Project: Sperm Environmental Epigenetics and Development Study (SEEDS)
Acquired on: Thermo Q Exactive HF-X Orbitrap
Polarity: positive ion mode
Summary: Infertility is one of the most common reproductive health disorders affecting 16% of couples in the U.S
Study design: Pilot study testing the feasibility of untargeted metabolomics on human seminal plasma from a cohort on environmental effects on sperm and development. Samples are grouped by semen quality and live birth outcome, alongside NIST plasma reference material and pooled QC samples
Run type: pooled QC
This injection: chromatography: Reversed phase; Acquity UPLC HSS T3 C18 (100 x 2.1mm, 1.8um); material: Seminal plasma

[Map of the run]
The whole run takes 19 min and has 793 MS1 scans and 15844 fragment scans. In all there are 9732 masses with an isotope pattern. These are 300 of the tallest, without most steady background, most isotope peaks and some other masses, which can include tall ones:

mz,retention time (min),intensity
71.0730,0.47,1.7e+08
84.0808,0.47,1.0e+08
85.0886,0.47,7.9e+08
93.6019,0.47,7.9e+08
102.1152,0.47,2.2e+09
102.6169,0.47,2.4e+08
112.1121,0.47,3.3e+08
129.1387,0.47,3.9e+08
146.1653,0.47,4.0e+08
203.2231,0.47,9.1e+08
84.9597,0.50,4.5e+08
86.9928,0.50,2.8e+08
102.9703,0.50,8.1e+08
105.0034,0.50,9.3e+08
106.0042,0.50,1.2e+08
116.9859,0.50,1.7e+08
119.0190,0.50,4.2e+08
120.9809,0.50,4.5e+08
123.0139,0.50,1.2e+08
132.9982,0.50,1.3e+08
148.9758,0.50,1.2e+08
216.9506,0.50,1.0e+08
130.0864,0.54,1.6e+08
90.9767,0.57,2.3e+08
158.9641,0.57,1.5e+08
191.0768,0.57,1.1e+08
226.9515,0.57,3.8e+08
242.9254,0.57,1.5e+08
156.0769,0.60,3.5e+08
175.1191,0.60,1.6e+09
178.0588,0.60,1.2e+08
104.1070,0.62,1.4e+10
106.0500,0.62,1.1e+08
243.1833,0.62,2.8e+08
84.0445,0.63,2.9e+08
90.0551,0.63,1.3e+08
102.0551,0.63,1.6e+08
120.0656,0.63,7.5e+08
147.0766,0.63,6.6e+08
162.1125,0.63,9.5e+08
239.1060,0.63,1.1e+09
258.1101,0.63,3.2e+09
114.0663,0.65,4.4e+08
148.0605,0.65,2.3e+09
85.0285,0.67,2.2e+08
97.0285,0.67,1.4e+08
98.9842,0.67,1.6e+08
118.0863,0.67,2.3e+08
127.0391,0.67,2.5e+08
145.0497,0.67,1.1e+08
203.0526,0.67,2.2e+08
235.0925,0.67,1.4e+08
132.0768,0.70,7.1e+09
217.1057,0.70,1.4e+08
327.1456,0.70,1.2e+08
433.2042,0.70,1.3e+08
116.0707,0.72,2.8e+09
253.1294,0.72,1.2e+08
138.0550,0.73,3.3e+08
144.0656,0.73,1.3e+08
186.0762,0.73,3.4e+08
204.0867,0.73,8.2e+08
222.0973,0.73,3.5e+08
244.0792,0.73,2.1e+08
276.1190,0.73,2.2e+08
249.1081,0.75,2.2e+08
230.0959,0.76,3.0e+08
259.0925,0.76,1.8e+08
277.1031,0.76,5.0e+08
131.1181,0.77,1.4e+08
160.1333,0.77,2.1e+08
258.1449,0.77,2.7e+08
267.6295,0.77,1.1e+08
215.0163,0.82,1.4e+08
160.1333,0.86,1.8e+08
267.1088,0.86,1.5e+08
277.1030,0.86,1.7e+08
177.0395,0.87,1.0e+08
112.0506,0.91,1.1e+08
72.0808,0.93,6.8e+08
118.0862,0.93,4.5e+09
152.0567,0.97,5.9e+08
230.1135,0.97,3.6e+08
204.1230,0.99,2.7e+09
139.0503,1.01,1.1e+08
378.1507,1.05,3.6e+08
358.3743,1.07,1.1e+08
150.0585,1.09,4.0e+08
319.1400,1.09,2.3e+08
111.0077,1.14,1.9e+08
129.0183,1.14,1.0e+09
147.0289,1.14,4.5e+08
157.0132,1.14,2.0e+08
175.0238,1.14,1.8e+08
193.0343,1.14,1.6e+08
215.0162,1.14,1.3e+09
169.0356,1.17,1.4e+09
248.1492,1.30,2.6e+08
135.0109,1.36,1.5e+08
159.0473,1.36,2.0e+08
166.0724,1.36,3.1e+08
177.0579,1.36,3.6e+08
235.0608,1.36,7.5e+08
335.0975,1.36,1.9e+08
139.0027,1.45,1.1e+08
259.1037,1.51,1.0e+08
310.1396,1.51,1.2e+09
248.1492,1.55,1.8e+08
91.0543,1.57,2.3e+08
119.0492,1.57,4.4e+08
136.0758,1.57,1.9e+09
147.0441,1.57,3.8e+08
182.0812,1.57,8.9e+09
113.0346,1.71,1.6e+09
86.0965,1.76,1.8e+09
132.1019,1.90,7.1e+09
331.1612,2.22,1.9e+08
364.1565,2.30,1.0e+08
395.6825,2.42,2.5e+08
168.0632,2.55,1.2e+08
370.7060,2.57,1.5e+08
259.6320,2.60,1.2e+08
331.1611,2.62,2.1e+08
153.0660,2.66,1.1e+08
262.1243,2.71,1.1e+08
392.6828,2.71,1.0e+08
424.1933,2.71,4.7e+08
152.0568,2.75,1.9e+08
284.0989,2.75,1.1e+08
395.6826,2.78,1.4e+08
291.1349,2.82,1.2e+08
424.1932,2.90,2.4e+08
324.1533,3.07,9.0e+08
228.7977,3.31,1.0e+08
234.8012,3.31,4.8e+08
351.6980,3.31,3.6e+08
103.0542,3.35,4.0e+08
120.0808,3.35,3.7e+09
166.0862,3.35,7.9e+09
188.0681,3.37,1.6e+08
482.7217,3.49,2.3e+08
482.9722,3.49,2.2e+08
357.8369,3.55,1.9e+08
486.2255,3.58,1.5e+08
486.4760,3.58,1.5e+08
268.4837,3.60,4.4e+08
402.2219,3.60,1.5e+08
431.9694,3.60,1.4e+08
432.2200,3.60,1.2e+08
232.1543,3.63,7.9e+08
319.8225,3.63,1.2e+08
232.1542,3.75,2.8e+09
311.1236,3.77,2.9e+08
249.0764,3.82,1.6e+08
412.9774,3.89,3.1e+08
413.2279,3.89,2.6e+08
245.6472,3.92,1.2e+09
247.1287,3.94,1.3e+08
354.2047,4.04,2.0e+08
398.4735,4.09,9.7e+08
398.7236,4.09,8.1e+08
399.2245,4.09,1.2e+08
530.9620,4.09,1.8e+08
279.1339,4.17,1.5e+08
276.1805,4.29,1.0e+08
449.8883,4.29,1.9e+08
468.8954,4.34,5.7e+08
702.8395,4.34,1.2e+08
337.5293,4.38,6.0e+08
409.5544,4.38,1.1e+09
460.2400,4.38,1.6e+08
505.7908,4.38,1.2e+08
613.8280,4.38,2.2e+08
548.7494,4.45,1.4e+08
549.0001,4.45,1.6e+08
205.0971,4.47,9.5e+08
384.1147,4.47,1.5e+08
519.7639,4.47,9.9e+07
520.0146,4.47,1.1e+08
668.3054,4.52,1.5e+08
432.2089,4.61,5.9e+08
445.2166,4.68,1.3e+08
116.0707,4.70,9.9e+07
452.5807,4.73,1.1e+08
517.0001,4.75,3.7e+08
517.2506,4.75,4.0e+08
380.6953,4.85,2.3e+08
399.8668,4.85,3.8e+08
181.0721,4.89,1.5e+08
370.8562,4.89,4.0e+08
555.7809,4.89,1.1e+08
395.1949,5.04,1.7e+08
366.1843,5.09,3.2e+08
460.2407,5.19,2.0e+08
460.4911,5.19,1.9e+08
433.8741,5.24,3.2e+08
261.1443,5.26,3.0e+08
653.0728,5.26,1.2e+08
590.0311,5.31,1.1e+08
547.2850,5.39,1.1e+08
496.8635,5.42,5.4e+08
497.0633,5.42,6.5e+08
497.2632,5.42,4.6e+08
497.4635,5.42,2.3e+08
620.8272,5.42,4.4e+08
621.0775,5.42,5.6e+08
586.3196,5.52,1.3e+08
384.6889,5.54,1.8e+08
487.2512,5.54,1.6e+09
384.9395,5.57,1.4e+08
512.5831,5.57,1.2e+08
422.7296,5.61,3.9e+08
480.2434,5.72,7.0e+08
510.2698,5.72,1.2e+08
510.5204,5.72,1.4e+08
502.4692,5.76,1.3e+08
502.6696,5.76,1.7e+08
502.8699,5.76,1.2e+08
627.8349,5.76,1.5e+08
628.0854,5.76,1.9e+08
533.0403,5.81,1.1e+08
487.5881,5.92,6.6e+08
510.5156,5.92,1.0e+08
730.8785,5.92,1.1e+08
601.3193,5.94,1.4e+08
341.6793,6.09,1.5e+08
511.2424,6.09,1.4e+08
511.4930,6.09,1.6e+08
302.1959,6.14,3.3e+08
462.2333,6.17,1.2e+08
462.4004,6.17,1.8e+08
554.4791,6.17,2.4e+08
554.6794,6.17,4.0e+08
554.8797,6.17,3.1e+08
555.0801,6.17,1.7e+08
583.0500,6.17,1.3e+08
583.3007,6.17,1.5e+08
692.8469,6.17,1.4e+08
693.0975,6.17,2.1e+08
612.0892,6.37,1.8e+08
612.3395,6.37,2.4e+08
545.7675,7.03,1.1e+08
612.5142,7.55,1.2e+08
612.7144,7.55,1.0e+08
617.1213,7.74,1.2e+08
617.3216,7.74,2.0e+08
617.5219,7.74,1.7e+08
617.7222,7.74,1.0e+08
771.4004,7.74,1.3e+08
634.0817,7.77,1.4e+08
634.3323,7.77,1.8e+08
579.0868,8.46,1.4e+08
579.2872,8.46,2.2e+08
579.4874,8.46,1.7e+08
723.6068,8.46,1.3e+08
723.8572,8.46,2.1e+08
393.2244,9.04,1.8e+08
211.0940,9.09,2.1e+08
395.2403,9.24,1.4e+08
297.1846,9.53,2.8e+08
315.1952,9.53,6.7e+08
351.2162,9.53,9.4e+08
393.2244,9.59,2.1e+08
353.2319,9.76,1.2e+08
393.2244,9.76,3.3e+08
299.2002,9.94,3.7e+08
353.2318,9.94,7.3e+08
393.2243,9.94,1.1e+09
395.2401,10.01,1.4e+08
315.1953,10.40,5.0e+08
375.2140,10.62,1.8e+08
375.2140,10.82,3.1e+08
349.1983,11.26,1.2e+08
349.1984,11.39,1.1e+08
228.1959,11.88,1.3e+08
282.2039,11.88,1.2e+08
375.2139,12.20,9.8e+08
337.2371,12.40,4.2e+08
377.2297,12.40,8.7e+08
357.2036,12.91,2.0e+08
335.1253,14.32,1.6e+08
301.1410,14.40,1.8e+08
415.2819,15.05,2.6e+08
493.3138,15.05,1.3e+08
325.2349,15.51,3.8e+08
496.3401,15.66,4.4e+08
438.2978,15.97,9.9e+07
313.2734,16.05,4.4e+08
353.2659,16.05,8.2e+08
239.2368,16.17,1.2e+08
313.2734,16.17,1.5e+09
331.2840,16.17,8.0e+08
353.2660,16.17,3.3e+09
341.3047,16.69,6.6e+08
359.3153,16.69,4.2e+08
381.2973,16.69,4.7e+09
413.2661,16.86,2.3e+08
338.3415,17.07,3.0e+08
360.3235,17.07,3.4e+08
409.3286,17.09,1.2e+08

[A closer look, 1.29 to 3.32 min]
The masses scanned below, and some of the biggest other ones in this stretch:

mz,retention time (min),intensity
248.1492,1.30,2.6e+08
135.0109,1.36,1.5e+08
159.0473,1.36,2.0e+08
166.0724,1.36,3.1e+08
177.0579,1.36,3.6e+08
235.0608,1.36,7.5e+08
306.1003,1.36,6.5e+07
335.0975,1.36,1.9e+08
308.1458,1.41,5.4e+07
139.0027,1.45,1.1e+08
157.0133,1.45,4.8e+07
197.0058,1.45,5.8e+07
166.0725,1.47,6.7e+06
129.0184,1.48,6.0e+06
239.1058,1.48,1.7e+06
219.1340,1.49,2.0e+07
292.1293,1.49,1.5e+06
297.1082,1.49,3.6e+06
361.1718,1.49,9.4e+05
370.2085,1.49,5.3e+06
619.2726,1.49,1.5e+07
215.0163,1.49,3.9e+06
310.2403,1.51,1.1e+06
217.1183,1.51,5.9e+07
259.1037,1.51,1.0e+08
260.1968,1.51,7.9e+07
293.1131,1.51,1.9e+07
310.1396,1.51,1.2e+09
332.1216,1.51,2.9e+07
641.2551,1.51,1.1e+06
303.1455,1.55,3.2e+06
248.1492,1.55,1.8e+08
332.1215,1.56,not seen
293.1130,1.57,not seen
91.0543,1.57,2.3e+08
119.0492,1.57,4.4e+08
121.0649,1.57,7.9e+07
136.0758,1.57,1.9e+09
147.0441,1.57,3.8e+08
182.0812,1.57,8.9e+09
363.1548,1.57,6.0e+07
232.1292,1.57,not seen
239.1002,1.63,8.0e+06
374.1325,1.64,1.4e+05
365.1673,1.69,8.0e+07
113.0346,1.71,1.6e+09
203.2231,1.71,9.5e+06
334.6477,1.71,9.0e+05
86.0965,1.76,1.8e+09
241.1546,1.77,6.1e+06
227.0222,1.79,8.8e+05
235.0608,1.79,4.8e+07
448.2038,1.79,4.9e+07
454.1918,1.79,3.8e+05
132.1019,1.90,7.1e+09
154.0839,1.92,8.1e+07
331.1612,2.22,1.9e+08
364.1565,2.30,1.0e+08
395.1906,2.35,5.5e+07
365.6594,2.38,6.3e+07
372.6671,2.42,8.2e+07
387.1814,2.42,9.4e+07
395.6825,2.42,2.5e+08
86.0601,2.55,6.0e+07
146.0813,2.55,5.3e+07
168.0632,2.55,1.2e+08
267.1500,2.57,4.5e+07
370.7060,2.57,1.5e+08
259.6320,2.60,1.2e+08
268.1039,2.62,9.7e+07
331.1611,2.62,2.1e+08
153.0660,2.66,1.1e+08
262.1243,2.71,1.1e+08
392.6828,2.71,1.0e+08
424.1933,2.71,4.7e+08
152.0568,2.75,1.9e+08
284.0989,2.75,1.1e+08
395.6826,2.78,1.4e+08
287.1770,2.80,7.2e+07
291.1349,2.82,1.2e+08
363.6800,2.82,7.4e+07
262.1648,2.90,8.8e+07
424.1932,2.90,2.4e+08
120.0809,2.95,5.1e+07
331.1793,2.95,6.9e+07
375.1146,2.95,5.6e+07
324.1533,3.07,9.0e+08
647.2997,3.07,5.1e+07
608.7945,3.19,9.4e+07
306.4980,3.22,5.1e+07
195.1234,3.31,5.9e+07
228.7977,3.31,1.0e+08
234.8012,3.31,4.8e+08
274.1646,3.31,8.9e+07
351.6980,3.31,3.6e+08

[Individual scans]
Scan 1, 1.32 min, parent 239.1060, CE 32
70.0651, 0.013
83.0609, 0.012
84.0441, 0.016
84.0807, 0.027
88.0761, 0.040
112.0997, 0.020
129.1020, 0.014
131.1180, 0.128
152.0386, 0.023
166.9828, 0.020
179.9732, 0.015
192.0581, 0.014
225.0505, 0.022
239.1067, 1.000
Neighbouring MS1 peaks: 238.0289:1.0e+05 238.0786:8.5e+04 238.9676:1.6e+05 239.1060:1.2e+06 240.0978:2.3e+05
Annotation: 4-(2-Hydroxyethyl)-1-piperazineethanesulfonic acid, O=S(=O)(O)CCN1CCN(CCO)CC1 or a close isomer (C8H18N2O4S, [M+H]+). (p = 0.92). Likely class: Diazinanes.
Assigned peaks:
70.0651 = C4H8N+
83.0609 = C4H7N2+
84.0441 = C4H6NO+
84.0807 = C5H10N+
88.0761 = C4H10NO+
129.1020 = C6H13N2O+
131.1180 = C6H15N2O+
152.0386 = C4H10NO3S+ loss of C4H9NO
239.1067 = C8H19N2O4S+ (precursor)
Ranked candidates for C8H18N2O4S [M+H]+:
4-(2-Hydroxyethyl)-1-piperazineethanesulfonic acid, O=S(=O)(O)CCN1CCN(CCO)CC1, p=0.36
something else, p=0.64

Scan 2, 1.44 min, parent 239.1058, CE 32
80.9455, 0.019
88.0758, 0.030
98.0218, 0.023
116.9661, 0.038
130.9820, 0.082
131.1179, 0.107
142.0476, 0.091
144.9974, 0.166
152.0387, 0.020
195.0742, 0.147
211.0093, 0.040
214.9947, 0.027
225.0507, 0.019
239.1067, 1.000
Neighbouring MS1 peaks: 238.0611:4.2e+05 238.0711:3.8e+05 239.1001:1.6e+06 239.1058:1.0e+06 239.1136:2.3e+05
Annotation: Composition C8H19N2O4S+; not identified further. The spectrum may be mixed.

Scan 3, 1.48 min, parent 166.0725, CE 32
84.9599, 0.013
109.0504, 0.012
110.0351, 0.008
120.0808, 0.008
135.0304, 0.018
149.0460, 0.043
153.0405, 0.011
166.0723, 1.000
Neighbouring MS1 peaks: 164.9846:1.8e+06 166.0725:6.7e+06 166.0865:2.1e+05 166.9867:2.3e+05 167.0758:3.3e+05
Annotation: Tentatively 1-Methylguanine, Cn1c(N)nc2nc[nH]c2c1=O or a related isomer (C6H7N5O, [M+H]+). (p = 0.61). Likely class: Imidazopyrimidines.
Assigned peaks:
109.0504 = C4H5N4+ loss of C2H3NO
110.0351 = C4H4N3O+ loss of C2H4N2
135.0304 = C5H3N4O+ loss of CH5N
149.0460 = C6H5N4O+ loss of NH3
166.0723 = C6H8N5O+ (precursor)
Ranked candidates for C6H7N5O [M+H]+:
1-Methylguanine, Cn1c(N)nc2nc[nH]c2c1=O, p=0.13
O6-MeG, COc1nc(N)nc2nc[nH]c12, p=0.12
Cn1c(=O)[nH]c2[nH]cnc2c1=N, p=0.12
something else, p=0.63

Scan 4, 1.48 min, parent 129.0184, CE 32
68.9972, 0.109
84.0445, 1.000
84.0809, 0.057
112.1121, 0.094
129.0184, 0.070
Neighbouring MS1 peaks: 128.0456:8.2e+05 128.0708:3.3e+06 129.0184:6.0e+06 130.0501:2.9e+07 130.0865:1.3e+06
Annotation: Composition C5H5O4+; not identified further. Another ion of the same compound would help confirm this. Much of the strong signal is not assigned to this ion.

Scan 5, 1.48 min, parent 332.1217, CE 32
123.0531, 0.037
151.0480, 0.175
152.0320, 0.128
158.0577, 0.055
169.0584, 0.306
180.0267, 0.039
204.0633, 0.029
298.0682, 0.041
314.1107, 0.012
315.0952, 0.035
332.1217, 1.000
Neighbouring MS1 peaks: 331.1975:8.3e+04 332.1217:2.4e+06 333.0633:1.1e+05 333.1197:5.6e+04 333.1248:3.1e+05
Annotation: Likely tyrosylglutamine, NC(=O)CCC(NC(=O)C(N)Cc1ccc(O)cc1)C(=O)O or a close isomer (C14H19N3O5, [M+Na]+). (p = 0.74). Likely class: Carboxylic acids and derivatives.
Assigned peaks:
123.0531 = C4H8N2NaO+
151.0480 = C5H8N2NaO2+
152.0320 = C5H7NNaO3+
158.0577 = C8H9NNaO+
169.0584 = C5H10N2NaO3+
180.0267 = C6H7NNaO4+
204.0633 = C9H11NNaO3+
314.1107 = C14H17N3NaO4+ loss of H2O
315.0952 = C14H16N2NaO5+ loss of NH3
332.1217 = C14H19N3NaO5+ (precursor)

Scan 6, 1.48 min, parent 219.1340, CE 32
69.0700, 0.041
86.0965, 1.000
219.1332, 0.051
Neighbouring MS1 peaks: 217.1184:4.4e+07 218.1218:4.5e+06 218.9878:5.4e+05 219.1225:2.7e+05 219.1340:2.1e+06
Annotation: Composition C9H19N2O4+; not identified further. (p = 0.99). Likely class: Carboxylic acids and derivatives.
Assigned peaks:
69.0700 = C5H9+
86.0965 = C5H12N+
219.1332 = C9H19N2O4+ (precursor)

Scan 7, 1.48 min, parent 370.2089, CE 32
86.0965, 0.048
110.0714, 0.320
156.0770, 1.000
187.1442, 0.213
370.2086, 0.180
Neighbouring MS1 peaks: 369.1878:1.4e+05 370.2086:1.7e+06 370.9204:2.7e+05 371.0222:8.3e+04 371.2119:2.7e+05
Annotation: Tentatively CC(C)CC(N)C(=O)NC(C(=O)NC(Cc1cnc[nH]1)C(=O)O)C(C)O or a related isomer (C16H27N5O5, [M+H]+). (p = 0.51). Likely class: Polypeptides.
Assigned peaks:
86.0965 = C5H12N+
110.0714 = C5H8N3+
156.0770 = C6H10N3O2+
187.1442 = C9H19N2O2+
370.2086 = C16H28N5O5+ (precursor)

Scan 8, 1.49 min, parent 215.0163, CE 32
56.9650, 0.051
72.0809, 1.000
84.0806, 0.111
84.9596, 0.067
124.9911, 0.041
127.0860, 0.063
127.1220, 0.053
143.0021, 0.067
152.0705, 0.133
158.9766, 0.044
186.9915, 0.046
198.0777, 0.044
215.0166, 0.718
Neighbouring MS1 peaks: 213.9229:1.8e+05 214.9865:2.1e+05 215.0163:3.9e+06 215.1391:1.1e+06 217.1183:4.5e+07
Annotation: Likely inorganic or metal-containing ion. This scan alone may not settle the call. (p = 0.78)

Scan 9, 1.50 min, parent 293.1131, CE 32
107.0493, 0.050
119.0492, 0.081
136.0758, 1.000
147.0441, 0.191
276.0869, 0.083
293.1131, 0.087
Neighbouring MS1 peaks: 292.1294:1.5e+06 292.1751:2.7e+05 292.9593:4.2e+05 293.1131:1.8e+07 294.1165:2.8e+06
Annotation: Composition C14H17N2O5+; not identified further. (p = 1.00). Likely class: Carboxylic acids and derivatives.
Assigned peaks:
107.0493 = C7H7O+
119.0492 = C8H7O+
136.0758 = C8H10NO+
147.0441 = C9H7O2+
276.0869 = C14H14NO5+ loss of NH3
293.1131 = C14H17N2O5+ (precursor)

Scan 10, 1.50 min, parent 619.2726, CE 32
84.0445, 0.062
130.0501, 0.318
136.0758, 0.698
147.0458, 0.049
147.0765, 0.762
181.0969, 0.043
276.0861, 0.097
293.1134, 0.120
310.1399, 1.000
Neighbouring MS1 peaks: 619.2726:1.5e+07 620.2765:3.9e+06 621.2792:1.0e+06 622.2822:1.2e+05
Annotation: Comes out with scan 5, and together they fit one molecule, C14H19N3O5, as [M+Na]+ there and [2M+H]+ here. So this ion is probably C28H39N6O10+.
Assigned peaks:
84.0445 = C4H6NO+
130.0501 = C5H8NO3+
136.0758 = C8H10NO+
147.0765 = C5H11N2O3+
181.0969 = C9H13N2O2+
276.0861 = C14H14NO5+
293.1134 = C14H17N2O5+
310.1399 = C14H20N3O5+

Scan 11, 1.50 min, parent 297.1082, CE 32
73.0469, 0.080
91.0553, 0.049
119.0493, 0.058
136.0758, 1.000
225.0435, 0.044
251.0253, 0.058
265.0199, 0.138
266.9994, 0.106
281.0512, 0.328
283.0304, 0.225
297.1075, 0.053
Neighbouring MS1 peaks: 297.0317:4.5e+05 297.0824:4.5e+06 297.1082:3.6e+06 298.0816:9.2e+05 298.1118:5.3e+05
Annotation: Likely siloxane background ion. This scan alone may not settle the call. (p = 0.93) The spectrum may be mixed.

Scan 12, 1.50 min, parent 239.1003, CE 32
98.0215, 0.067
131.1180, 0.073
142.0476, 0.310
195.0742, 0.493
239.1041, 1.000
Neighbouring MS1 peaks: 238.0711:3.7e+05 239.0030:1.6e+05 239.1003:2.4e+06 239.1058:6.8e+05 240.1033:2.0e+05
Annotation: Small ions: 131.1180 C6H15N2O+. Candidate ion formulas, none certain: C9H16N2NaO4+, score 0.45.

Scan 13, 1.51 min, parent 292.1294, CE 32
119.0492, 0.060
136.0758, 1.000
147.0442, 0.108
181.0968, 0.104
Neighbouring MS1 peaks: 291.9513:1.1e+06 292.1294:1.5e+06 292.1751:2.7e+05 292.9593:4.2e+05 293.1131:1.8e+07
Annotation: Composition C14H18N3O4+; not identified further. (p = 1.00). Likely class: Carboxylic acids and derivatives.
Assigned peaks:
119.0492 = C8H7O+
136.0758 = C8H10NO+
147.0442 = C9H7O2+
181.0968 = C9H13N2O2+
Ranked candidates:
NC(Cc1ccc(O)cc1)C(=O)NC1CCC(=O)NC1=O as [M+H]+, p=0.15
tyrosylglutamine, NC(=O)CCC(NC(=O)C(N)Cc1ccc(O)cc1)C(=O)O as [M+H-H2O]+, p=0.13
something else, p=0.72

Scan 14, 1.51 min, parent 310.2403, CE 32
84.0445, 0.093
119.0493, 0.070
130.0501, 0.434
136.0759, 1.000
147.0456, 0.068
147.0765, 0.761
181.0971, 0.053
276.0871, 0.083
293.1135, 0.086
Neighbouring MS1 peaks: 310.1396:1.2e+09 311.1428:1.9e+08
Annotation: Small ions: 84.0445 C4H6NO+. The spectrum may be mixed.

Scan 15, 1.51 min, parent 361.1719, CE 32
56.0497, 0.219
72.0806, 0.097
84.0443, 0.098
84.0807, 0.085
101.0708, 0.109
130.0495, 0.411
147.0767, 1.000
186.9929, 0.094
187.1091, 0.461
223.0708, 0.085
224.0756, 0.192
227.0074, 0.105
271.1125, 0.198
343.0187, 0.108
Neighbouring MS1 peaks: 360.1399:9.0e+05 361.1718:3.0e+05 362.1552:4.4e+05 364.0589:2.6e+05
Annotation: Tentatively Asp-Val-Gln, CC(C)C(NC(=O)C(N)CC(=O)O)C(=O)NC(CCC(N)=O)C(=O)O or a related isomer (C14H24N4O7, [M+H]+). (p = 0.52). Likely class: Polypeptides.
Assigned peaks:
56.0497 = C3H6N+
72.0806 = C4H10N+
84.0443 = C4H6NO+
84.0807 = C5H10N+
101.0708 = C4H9N2O+
130.0495 = C5H8NO3+
147.0767 = C5H11N2O3+
Ranked candidates for C14H24N4O7 [M+H]+:
Asp-Val-Gln, CC(C)C(NC(=O)C(N)CC(=O)O)C(=O)NC(CCC(N)=O)C(=O)O, p=0.40
something else, p=0.60

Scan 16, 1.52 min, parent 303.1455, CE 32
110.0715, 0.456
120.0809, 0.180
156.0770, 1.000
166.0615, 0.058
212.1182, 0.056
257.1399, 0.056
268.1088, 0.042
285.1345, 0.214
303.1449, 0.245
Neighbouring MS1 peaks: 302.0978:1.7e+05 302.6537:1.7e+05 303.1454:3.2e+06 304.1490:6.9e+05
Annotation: Tentatively Phe-his, NC(Cc1ccccc1)C(=O)NC(Cc1cnc[nH]1)C(=O)O or a related isomer (C15H18N4O3, [M+H]+). (p = 0.69). Likely class: Carboxylic acids and derivatives.
Assigned peaks:
110.0715 = C5H8N3+
120.0809 = C8H10N+
156.0770 = C6H10N3O2+
166.0615 = C7H8N3O2+
212.1182 = C13H14N3+ loss of C2H5NO3
257.1399 = C14H17N4O+ loss of CH2O2
268.1088 = C15H14N3O2+ loss of H2O + NH3
285.1345 = C15H17N4O2+ loss of H2O
303.1449 = C15H19N4O3+ (precursor)

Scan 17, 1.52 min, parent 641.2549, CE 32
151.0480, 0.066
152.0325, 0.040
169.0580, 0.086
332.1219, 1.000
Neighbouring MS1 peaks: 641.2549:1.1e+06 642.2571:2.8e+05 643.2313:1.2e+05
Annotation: Elutes with scan 5, and together they fit one molecule, C14H19N3O5, as [M+Na]+ there and [2M+Na]+ here. Tentatively tyrosylglutamine, NC(=O)CCC(NC(=O)C(N)Cc1ccc(O)cc1)C(=O)O or a related isomer (C14H19N3O5, [2M+Na]+). (p = 0.70). Likely class: Carboxylic acids and derivatives. Another ion of the same compound would help confirm this.
Assigned peaks:
151.0480 = C5H8N2NaO2+
152.0325 = C5H7NNaO3+
169.0580 = C5H10N2NaO3+
332.1219 = C14H19N3NaO5+

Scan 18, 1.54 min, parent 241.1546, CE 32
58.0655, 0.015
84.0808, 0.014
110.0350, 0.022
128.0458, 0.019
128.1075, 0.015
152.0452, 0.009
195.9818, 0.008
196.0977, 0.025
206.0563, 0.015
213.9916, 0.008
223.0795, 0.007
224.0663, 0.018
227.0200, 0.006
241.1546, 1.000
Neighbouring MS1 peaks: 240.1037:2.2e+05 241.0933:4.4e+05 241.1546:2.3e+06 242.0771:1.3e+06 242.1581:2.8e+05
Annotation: Best ion formula, uncertain: C12H21N2O3+. This scan alone may not settle the call.

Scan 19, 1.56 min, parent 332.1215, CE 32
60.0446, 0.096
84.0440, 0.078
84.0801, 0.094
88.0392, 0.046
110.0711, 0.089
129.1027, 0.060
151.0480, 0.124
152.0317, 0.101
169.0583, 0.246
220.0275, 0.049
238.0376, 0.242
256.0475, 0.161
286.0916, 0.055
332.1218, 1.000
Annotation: Tentatively tyrosylglutamine, NC(=O)CCC(NC(=O)C(N)Cc1ccc(O)cc1)C(=O)O or a related isomer (C14H19N3O5, [M+Na]+). (p = 0.66). Likely class: Carboxylic acids and derivatives.
Assigned peaks:
60.0446 = C2H6NO+
84.0440 = C4H6NO+
84.0801 = C5H10N+
88.0392 = C3H6NO2+
110.0711 = C5H8N3+
129.1027 = C6H13N2O+
151.0480 = C5H8N2NaO2+
152.0317 = C5H7NNaO3+
169.0583 = C5H10N2NaO3+
286.0916 = C13H15N2NaO4+•
332.1218 = C14H19N3NaO5+ (precursor)

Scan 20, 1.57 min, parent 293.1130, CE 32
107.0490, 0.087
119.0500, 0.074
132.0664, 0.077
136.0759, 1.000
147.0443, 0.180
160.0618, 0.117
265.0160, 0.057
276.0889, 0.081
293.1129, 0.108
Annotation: Likely formula C14H16N2O5 ([M+H]+, ion C14H17N2O5+). (p = 0.74). Likely class: Carboxylic acids and derivatives.
Assigned peaks:
107.0490 = C7H7O+
119.0500 = C8H7O+
132.0664 = C5H10NO3+
136.0759 = C8H10NO+
147.0443 = C9H7O2+
293.1129 = C14H17N2O5+ (precursor)
Ranked candidates:
NC(Cc1ccc(O)cc1)C(=O)N1C(=O)CCC1C(=O)O as [M+H]+ (in silico), p=0.14
tyrosylglutamic acid, NC(Cc1ccc(O)cc1)C(=O)NC(CCC(=O)O)C(=O)O as [M+H-H2O]+, p=0.12
something else, p=0.74

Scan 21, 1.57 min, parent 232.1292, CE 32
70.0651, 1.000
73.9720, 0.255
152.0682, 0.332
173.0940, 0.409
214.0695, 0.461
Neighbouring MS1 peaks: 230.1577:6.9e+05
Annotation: Composition C9H18N3O4+; not identified further. This scan alone may not settle the call.

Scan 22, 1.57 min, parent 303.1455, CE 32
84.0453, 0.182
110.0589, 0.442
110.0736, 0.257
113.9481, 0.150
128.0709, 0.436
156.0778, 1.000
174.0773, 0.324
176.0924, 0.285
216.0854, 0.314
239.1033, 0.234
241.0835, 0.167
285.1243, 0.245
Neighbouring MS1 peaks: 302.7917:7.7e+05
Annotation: Tentatively Phe-his, NC(Cc1ccccc1)C(=O)NC(Cc1cnc[nH]1)C(=O)O or a related isomer (C15H18N4O3, [M+H]+). This scan alone may not settle the call. (p = 0.50).
Assigned peaks:
84.0453 = C4H6NO+
110.0589 = C4H6N4+•
128.0709 = C6H10NO2+
156.0778 = C6H10N3O2+

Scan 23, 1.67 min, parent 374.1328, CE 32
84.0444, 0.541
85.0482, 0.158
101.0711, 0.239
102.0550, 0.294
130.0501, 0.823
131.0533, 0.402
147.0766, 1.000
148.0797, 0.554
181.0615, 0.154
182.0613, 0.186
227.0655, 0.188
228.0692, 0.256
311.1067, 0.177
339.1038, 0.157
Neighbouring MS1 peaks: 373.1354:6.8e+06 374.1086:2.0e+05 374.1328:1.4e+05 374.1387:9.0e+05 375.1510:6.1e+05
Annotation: Small ions: 147.0766 C5H11N2O3+, 130.0501 C5H8NO3+, 102.0550 C4H8NO2+, 101.0711 C4H9N2O+, 84.0444 C4H6NO+. Possible markers: 84.0444 (glutamate or glutamine fragment). The spectrum may be mixed.

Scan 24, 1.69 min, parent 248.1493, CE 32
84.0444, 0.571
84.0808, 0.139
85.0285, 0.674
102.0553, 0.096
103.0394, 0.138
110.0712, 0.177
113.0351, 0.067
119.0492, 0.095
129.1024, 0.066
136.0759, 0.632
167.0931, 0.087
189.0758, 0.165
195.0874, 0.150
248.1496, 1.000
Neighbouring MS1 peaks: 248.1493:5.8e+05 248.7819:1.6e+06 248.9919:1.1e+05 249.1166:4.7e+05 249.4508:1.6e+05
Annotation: Best ion formula, uncertain: C11H22NO5+. (p = 0.51) The spectrum may be mixed.
Assigned peaks:
84.0444 = C4H6NO+
84.0808 = C5H10N+
85.0285 = C4H5O2+
102.0553 = C4H8NO2+
103.0394 = C4H7O3+
119.0492 = C8H7O+
136.0759 = C8H10NO+
189.0758 = C8H13O5+ loss of C3H9N
248.1496 = C11H22NO5+ (precursor)

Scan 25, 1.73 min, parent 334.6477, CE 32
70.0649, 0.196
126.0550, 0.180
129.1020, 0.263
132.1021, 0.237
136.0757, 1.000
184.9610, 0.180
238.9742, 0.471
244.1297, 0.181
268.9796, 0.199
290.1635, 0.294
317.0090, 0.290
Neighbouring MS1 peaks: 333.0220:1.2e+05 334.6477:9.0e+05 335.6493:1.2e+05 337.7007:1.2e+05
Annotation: Small ions: 132.1021 C6H14NO2+, 129.1020 C6H13N2O+, 126.0550 C6H8NO2+, 70.0649 C4H8N+. Possible markers: 70.0649 (proline immonium).

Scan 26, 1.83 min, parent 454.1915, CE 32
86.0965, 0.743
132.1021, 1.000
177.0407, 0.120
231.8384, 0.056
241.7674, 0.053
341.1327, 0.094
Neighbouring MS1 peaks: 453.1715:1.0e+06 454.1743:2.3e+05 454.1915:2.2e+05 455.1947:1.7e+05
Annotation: Small ions: 132.1021 C6H14NO2+, 86.0965 C5H12N+. Possible markers: 86.0965 (leucine or isoleucine immonium). The spectrum may be mixed.

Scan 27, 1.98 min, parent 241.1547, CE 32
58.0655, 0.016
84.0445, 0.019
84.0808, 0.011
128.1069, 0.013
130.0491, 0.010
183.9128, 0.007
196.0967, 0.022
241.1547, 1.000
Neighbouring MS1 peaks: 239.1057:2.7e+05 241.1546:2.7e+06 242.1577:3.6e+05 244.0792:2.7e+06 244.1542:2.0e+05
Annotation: Composition C12H21N2O3+; not identified further. (p = 0.98).
Assigned peaks:
58.0655 = C3H8N+
84.0445 = C4H6NO+
84.0808 = C5H10N+
128.1069 = C7H14NO+
130.0491 = C5H8NO3+
196.0967 = C10H14NO3+ loss of C2H7N
241.1547 = C12H21N2O3+ (precursor)

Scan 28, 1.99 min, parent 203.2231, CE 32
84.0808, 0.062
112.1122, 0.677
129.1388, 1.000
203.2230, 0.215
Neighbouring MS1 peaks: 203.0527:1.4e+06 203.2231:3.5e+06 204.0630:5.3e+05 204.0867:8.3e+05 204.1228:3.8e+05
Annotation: Level 2: Spermine | C10H26N4 | [M+H]+ | NCCCNCCCCNCCCN. Compound class: Organic nitrogen compounds / Organonitrogen compounds.
Assigned peaks:
84.0808 = C5H10N+
129.1388 = C7H17N2+ (piece *CCCCNCCCN)
203.2230 = C10H27N4+ (precursor)

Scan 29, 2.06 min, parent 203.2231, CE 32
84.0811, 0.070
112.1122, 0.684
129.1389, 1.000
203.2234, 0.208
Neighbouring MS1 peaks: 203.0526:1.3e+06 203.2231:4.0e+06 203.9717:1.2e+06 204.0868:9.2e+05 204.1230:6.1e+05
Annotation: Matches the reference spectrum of Spermine. Formula C10H26N4, ion [M+H]+, structure NCCCNCCCCNCCCN. Class: Organonitrogen compounds.
Assigned peaks:
84.0811 = C5H10N+
129.1389 = C7H17N2+ (piece *CCCCNCCCN)
203.2234 = C10H27N4+ (precursor)

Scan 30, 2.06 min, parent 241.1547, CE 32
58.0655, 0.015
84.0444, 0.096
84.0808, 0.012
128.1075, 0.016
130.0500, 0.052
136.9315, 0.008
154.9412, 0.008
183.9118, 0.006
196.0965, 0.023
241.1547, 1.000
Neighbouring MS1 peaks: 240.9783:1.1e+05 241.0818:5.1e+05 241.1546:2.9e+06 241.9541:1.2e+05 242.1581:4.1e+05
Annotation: Composition C12H21N2O3+; not identified further. (p = 0.98).
Assigned peaks:
58.0655 = C3H8N+
84.0444 = C4H6NO+
84.0808 = C5H10N+
128.1075 = C7H14NO+
130.0500 = C5H8NO3+
196.0965 = C10H14NO3+ loss of C2H7N
241.1547 = C12H21N2O3+ (precursor)

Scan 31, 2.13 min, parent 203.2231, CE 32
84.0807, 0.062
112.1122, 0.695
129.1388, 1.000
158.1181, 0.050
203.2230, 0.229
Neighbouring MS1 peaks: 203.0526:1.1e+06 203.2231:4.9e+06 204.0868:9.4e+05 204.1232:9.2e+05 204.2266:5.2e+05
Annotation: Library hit: Spermine; C10H26N4; [M+H]+; NCCCNCCCCNCCCN. Class: Organic nitrogen compounds > Organonitrogen compounds.
Assigned peaks:
84.0807 = C5H10N+
129.1388 = C7H17N2+ (piece *CCCCNCCCN)
203.2230 = C10H27N4+ (precursor)

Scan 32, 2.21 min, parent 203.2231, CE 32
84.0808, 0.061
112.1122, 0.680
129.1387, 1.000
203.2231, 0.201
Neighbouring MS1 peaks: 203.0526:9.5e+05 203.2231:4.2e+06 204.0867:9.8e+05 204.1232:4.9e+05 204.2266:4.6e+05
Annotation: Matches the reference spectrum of Spermine. Formula C10H26N4, ion [M+H]+, structure C(CN)CNCCCCNCCCN. Belongs to Organonitrogen compounds.
Assigned peaks:
84.0808 = C5H10N+
129.1387 = C7H17N2+ (piece *CCCCNCCCN)
203.2231 = C10H27N4+ (precursor)

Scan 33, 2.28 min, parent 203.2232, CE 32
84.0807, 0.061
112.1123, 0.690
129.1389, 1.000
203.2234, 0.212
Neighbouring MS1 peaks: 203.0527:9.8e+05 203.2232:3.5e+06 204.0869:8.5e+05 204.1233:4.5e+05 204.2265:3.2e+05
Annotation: Putatively Spermine (C10H26N4, [M+H]+): NCCCNCCCCNCCCN. Class: Organic nitrogen compounds / Organonitrogen compounds.
Assigned peaks:
84.0807 = C5H10N+
129.1389 = C7H17N2+ (piece *CCCCNCCCN)
203.2234 = C10H27N4+ (precursor)

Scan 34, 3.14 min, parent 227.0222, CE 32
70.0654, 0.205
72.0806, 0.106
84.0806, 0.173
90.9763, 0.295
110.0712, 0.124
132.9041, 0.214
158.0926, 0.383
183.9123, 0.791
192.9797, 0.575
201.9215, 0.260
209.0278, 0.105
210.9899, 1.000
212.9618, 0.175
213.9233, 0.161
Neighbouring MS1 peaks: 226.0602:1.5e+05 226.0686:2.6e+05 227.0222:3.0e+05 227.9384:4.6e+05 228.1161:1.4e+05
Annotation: Likely inorganic or metal-containing ion. (p = 0.80) The spectrum may be mixed.

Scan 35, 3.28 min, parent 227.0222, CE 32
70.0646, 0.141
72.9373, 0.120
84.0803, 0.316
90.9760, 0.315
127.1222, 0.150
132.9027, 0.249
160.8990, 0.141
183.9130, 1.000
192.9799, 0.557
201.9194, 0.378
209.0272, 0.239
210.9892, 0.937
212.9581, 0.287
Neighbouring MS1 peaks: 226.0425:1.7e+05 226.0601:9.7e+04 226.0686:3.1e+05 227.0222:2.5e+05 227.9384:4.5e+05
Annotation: Likely inorganic or metal-containing ion. (p = 0.80)

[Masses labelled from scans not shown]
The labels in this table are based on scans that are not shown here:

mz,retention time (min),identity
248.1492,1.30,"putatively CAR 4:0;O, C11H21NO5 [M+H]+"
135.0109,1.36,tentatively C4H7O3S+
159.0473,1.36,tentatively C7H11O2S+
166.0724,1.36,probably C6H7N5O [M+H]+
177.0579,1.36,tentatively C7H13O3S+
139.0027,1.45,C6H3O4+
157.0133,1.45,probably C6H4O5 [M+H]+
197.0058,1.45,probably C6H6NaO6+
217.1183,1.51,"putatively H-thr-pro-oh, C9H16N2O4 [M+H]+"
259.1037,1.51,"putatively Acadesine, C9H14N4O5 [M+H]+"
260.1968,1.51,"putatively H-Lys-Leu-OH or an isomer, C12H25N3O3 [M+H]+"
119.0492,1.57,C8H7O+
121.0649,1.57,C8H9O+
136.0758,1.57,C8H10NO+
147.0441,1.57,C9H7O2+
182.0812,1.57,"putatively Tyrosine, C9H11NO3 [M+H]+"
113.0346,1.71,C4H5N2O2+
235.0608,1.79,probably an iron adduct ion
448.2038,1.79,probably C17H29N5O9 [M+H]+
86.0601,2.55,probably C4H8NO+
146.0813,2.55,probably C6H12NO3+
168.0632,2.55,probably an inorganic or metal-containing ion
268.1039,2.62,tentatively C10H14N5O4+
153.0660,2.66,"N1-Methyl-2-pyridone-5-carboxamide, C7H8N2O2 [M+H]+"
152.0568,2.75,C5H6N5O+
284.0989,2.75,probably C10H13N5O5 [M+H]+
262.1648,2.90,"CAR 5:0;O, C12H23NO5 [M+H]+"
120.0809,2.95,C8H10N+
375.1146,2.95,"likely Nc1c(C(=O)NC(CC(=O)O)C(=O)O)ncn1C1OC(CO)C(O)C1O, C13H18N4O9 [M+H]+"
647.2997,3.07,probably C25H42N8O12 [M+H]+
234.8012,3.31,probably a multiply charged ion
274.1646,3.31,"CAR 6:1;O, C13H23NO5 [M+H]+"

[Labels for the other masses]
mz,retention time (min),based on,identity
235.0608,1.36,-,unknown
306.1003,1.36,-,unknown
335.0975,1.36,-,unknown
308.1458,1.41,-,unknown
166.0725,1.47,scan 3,"tentatively 1-Methylguanine or an isomer, C6H7N5O [M+H]+"
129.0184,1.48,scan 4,probably C5H5O4+ (the spectrum may be mixed)
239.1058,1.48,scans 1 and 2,"4-(2-Hydroxyethyl)-1-piperazineethanesulfonic acid or an isomer, C8H18N2O4S [M+H]+, usually a lab contaminant"
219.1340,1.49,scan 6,C9H19N2O4+
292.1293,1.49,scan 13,C14H18N3O4+
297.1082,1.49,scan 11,probably a siloxane background ion
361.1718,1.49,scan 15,"tentatively Asp-Val-Gln or an isomer, C14H24N4O7 [M+H]+"
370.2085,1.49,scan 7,"tentatively CC(C)CC(N)C(=O)NC(C(=O)NC(Cc1cnc[nH]1)C(=O)O)C(C)O or an isomer, C16H27N5O5 [M+H]+"
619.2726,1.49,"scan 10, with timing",probably [2M+H]+ of the molecule that gives 332.1216 (likely tyrosylglutamine or an isomer)
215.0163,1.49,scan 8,probably an inorganic or metal-containing ion
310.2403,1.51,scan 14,unknown
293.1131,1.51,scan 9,C14H17N2O5+
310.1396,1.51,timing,probably [M+H]+ of the molecule that gives 332.1216 (likely tyrosylglutamine or an isomer)
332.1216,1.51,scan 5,"likely tyrosylglutamine or an isomer, C14H19N3O5 [M+Na]+"
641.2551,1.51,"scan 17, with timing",probably [2M+Na]+ of the molecule that gives 332.1216 (likely tyrosylglutamine or an isomer)
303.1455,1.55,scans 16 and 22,"tentatively Phe-his or an isomer, C15H18N4O3 [M+H]+"
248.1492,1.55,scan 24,tentatively C11H22NO5+ (the spectrum may be mixed)
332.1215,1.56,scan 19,"tentatively tyrosylglutamine or an isomer, C14H19N3O5 [M+Na]+ (not in the survey scan, so doubtful)"
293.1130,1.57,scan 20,"probably C14H16N2O5 [M+H]+ (not in the survey scan, so doubtful)"
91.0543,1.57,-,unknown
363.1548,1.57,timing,probably [2M+H]+ of the molecule that gives 182.0812 (putatively Tyrosine)
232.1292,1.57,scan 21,"probably C9H18N3O4+ (not in the survey scan, so doubtful)"
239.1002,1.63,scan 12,unknown
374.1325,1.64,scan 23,unknown
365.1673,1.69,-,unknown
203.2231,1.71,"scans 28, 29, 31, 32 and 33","putatively Spermine, C10H26N4 [M+H]+"
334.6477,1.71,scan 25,unknown
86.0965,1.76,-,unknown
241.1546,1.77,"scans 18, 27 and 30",tentatively C12H21N2O3+
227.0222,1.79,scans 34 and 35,probably an inorganic or metal-containing ion
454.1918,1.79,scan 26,unknown
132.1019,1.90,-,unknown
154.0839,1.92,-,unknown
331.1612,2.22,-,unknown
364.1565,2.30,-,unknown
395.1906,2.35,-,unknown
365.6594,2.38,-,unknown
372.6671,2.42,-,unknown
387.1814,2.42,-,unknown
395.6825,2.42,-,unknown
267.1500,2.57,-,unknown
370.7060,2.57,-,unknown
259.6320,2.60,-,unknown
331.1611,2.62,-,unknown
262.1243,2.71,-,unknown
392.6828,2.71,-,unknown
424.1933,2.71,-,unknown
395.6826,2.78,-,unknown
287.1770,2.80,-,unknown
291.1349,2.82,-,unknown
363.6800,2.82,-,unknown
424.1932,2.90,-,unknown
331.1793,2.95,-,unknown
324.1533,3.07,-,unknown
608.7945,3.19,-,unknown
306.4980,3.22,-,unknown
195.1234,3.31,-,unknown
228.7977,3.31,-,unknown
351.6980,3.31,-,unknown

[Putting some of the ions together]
- At 1.51 min, 4 masses probably come from one molecule, likely tyrosylglutamine or an isomer (C14H19N3O5): 332.1216 [M+Na]+, 310.1396 [M+H]+, 619.2726 [2M+H]+ and 641.2551 [2M+Na]+.
- At 1.57 min, 2 masses probably come from one molecule, putatively Tyrosine (C9H11NO3): 182.0812 [M+H]+ and 363.1548 [2M+H]+.